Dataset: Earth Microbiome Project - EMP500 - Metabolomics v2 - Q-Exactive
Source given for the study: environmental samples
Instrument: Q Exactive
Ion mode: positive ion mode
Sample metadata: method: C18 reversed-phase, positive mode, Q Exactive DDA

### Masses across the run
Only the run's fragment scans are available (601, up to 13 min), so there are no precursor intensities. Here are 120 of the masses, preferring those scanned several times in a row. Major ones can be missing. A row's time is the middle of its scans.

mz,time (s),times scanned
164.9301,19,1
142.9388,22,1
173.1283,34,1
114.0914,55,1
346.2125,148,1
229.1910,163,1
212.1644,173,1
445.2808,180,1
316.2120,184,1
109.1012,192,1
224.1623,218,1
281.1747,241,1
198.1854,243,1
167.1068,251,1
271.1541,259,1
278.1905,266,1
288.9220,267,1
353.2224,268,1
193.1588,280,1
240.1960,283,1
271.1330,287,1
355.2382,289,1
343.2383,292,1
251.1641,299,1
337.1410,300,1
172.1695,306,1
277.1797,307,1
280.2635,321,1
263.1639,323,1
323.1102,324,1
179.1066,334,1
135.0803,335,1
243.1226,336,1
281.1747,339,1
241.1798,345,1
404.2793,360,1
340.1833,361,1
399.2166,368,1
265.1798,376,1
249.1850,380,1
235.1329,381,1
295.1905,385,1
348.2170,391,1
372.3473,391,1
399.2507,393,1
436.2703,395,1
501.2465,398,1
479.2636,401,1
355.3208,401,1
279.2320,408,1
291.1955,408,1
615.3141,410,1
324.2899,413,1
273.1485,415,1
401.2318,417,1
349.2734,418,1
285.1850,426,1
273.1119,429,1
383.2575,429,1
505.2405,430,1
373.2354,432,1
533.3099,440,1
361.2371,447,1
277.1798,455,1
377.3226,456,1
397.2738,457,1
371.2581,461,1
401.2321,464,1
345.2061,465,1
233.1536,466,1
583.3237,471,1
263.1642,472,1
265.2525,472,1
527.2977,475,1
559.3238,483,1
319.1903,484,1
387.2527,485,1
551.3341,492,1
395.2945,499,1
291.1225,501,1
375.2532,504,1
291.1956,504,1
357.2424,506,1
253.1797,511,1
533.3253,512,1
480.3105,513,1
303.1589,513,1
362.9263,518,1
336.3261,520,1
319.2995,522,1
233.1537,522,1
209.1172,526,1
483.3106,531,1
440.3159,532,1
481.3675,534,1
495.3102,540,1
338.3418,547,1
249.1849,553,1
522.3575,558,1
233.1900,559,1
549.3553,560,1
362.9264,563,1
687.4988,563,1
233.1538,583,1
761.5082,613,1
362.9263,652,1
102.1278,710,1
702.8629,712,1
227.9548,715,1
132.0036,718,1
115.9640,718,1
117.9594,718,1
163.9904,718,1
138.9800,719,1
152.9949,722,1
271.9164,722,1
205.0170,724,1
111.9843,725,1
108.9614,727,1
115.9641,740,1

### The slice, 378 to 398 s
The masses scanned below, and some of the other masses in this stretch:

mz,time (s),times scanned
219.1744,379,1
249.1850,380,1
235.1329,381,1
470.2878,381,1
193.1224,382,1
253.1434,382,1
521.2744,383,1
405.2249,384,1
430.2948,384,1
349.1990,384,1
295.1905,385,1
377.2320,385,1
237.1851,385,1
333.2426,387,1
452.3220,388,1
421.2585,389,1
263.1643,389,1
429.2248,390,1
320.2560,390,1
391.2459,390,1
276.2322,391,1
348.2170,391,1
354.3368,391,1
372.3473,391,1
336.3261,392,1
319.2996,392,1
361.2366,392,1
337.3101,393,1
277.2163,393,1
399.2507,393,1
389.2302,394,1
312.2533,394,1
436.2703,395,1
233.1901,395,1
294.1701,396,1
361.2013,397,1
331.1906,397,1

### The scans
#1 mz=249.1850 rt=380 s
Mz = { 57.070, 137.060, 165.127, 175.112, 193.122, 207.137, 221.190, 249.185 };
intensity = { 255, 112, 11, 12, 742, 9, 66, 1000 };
Ion formula C16H25O2+; adduct and structure open.

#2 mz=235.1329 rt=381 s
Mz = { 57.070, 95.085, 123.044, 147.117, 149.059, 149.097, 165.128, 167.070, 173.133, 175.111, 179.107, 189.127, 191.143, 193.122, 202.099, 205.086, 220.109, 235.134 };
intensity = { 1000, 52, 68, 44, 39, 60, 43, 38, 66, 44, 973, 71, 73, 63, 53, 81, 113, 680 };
Ion formula C14H19O3+; adduct and structure open.

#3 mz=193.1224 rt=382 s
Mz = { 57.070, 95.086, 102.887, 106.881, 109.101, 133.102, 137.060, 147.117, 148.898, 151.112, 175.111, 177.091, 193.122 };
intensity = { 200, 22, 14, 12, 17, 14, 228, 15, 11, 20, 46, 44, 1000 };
Ion formula C12H17O2+; adduct and structure open. Possibly formed in the source.

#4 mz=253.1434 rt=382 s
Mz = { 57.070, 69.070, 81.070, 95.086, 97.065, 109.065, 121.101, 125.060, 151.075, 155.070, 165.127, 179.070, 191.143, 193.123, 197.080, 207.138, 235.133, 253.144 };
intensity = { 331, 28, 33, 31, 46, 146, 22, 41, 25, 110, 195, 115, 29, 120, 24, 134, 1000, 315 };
Ion C14H21O4+, likely [M+H]+ of C14H20O4; structure open.

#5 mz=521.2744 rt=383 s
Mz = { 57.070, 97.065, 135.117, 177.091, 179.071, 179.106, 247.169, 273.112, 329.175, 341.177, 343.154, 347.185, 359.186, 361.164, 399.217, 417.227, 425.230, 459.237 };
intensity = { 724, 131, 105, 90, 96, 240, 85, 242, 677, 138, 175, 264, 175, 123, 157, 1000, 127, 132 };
Ion C28H41O9+, likely [M+H]+ of C28H40O9; structure open.

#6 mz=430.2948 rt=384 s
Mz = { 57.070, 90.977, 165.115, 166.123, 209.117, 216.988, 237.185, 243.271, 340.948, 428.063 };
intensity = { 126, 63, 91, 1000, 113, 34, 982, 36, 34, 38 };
Low-mass fragments fit 166.123 C10H16NO+, 57.070 C4H9+. Formula candidates: C26H40NO4+, score 0.80. Top candidate: [M+H]+ of C26H39NO4.

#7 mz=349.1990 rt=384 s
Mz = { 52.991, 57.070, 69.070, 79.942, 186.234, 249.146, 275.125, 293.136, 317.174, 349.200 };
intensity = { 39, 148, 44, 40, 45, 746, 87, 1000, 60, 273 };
Neutral losses: C4H8 to 293.136. Tentative composition C18H30NaO5+. This scan alone may not settle the call.

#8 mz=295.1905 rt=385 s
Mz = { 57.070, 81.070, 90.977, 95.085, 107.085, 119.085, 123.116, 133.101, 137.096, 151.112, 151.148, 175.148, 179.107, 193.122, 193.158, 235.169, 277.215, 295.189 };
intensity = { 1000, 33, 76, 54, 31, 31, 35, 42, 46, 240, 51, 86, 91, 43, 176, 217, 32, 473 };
Neutral losses: C2H4O2 to 235.169. Ion C17H27O4+, likely [M+H]+ of C17H26O4; structure open.

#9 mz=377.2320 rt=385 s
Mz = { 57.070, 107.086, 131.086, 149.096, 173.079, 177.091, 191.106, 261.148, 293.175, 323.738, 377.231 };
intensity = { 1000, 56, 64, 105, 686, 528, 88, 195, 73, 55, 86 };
Ion formula C22H33O5+; adduct and structure open.

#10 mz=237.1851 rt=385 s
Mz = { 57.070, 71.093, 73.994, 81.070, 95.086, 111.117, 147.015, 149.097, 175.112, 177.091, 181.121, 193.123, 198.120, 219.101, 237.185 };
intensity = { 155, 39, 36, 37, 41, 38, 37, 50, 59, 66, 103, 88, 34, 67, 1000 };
Neutral losses: C4H8 to 181.121. Ion C15H25O2+, likely [M+H]+ of C15H24O2; structure open.

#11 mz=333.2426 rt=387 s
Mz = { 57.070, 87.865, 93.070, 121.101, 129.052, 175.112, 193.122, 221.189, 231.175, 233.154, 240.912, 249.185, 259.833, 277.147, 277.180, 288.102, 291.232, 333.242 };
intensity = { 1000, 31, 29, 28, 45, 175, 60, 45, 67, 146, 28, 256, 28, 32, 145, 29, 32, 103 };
Ion formula C21H33O3+; adduct and structure open.

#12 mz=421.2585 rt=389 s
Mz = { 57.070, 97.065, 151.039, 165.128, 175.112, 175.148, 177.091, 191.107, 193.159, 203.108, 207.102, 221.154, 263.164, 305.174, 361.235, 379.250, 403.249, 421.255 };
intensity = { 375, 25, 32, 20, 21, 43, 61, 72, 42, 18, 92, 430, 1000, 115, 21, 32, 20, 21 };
Ion formula C24H37O6+; adduct and structure open.

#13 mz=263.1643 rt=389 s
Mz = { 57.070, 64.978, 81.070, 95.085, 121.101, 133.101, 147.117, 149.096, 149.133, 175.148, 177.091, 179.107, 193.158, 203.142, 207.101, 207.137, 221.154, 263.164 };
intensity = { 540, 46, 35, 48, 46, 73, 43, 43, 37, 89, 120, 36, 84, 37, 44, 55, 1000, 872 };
Ion formula C16H23O3+; adduct and structure open.

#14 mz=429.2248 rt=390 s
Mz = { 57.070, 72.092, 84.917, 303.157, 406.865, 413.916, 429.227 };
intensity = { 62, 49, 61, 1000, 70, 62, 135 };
Tentative composition C23H34NaO6+. Another ion of the same compound would help confirm this.

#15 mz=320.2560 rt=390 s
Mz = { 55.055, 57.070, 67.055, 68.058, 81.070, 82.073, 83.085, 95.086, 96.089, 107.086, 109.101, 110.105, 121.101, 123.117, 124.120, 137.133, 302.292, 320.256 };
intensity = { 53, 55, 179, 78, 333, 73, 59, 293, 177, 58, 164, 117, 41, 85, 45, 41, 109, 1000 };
Ion formula C18H35NNaO2+; adduct and structure open. Another ion of the same compound would help confirm this.

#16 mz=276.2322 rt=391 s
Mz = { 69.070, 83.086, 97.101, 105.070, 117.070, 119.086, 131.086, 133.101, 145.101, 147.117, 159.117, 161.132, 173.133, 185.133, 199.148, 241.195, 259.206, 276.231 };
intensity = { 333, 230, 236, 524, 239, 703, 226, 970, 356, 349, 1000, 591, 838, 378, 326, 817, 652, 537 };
Ion formula C18H30NO+; adduct and structure open.

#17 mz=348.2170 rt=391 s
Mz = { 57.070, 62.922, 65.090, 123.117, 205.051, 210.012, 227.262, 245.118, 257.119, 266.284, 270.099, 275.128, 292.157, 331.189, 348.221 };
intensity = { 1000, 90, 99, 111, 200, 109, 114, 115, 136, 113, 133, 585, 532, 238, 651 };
Neutral losses: NH3 to 331.189. Tentative composition C20H30NO4+.

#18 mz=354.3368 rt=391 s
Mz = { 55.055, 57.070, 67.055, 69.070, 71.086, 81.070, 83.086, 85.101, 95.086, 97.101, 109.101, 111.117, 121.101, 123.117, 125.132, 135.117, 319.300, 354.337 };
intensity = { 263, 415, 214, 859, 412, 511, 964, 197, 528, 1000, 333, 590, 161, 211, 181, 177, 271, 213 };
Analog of FA 22:1 amide; mass difference +15.9949, +O. 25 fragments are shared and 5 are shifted. Likely C22H43NO2, observed as [M+H]+. Reads as an extra oxygen (hydroxylated or oxidized form). The formula is firmer than the structure.

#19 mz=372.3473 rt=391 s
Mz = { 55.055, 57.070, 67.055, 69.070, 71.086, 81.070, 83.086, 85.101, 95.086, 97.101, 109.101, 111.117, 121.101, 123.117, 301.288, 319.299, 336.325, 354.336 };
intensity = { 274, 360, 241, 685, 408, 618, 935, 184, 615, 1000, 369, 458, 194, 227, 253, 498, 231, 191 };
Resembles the [M+H]+ spectrum of FA 22:1 amide (m/z 338.3417); the precursor differs by +H2O2. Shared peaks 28, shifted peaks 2. Likely C22H45NO3, observed as [M+H]+. Treat the relationship as a lead only.

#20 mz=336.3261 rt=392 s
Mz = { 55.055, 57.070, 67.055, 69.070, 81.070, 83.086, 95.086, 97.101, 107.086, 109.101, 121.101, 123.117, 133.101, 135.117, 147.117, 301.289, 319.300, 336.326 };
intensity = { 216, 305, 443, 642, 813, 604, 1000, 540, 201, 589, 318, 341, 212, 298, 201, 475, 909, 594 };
Comes out with scan 18, and the two masses fit one molecule, C22H43NO2, as [M+H]+ there and [M+H-H2O]+ here. That would make the ion C22H42NO+.

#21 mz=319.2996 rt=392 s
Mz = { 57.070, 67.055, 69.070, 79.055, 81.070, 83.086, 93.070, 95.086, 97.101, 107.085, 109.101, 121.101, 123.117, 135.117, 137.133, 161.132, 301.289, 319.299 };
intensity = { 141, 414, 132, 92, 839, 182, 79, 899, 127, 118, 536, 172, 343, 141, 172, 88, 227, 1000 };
Ion formula C22H39O+; adduct and structure open. Class: Fatty Acyls.

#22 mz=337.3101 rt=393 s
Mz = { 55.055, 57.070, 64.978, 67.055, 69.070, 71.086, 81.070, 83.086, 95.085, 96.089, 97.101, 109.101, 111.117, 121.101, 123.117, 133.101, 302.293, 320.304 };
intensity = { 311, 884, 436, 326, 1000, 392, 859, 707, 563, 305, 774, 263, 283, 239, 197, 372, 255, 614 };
Appears at about the same time as scan 18, and the two masses fit one molecule, C22H43NO2, as [M+H]+ there and [M+H-NH3]+ here. So this ion is probably C22H41O2+.

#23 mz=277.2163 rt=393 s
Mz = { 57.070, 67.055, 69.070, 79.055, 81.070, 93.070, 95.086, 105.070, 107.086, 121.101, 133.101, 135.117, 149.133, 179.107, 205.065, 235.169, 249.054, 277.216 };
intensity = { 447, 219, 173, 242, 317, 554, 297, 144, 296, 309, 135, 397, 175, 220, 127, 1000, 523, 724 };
Ion formula C18H29O2+; adduct and structure open.

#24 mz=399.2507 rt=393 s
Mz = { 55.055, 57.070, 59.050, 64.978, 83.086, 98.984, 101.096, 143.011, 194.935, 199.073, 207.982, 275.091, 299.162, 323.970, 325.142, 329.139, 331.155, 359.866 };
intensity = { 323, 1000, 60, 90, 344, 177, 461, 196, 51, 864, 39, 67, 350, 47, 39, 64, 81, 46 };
Ion formula C18H40O7P+; adduct and structure open. Class: Organic phosphoric acids and derivatives.

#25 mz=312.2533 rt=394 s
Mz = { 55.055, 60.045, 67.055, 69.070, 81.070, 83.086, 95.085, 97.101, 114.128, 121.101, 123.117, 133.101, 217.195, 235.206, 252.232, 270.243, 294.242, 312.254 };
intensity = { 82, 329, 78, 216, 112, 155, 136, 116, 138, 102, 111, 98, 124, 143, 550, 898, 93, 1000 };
Ion formula C18H34NO3+; adduct and structure open.

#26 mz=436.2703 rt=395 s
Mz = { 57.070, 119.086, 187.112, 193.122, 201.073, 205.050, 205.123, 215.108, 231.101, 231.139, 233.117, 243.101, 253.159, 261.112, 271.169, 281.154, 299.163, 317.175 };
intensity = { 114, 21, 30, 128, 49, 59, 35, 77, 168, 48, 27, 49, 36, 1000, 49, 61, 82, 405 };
Tentative composition C24H38NO6+.

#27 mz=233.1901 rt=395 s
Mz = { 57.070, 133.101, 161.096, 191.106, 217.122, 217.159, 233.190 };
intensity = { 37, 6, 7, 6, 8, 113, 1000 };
Ion formula C16H25O+; adduct and structure open.

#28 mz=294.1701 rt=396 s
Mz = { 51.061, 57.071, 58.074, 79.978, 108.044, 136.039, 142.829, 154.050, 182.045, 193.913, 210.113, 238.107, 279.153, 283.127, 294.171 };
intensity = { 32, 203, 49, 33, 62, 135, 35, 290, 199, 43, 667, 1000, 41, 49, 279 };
Ion formula C16H24NO4+; adduct and structure open.

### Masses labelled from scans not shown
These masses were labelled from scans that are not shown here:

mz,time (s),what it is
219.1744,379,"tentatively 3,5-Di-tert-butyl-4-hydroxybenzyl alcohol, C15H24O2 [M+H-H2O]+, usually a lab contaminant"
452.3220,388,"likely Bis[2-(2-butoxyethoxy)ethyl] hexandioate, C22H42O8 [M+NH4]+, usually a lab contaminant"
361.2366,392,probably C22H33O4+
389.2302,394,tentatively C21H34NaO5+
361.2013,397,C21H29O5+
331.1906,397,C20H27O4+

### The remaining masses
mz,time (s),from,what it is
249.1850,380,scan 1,C16H25O2+
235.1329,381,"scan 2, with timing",probably [M+H-H2O]+ of the molecule that gives 253.1434 (C14H20O4)
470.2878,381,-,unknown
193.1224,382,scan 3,C12H17O2+
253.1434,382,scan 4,probably C14H20O4 [M+H]+
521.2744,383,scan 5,probably C28H40O9 [M+H]+
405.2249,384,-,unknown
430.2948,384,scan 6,unknown
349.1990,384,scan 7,tentatively C18H30NaO5+
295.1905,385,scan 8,probably C17H26O4 [M+H]+
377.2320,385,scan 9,C22H33O5+
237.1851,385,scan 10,probably C15H24O2 [M+H]+
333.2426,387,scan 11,C21H33O3+
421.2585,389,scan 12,C24H37O6+
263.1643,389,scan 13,C16H23O3+
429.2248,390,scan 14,tentatively C23H34NaO6+
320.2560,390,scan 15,probably C18H35NNaO2+
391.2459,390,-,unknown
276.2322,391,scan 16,C18H30NO+
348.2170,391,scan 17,tentatively C20H30NO4+
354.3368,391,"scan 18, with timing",probably [M+H-H2O]+ of the molecule that gives 372.3473 (C22H45NO3)
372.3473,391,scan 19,probably C22H45NO3 [M+H]+
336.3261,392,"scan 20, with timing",probably [M+H-2H2O]+ of the molecule that gives 372.3473 (C22H45NO3)
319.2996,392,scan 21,C22H39O+
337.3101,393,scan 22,C22H41O2+
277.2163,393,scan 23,C18H29O2+
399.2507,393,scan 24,C18H40O7P+
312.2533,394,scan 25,C18H34NO3+
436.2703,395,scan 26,tentatively C24H38NO6+
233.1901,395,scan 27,C16H25O+
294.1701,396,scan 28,C16H24NO4+

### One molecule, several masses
- At 382 s, 2 masses probably come from one molecule, C14H20O4: 253.1434 [M+H]+ and 235.1329 [M+H-H2O]+.
- At 391 s, 3 masses probably come from one molecule, C22H45NO3: 372.3473 [M+H]+, 354.3368 [M+H-H2O]+ and 336.3261 [M+H-2H2O]+.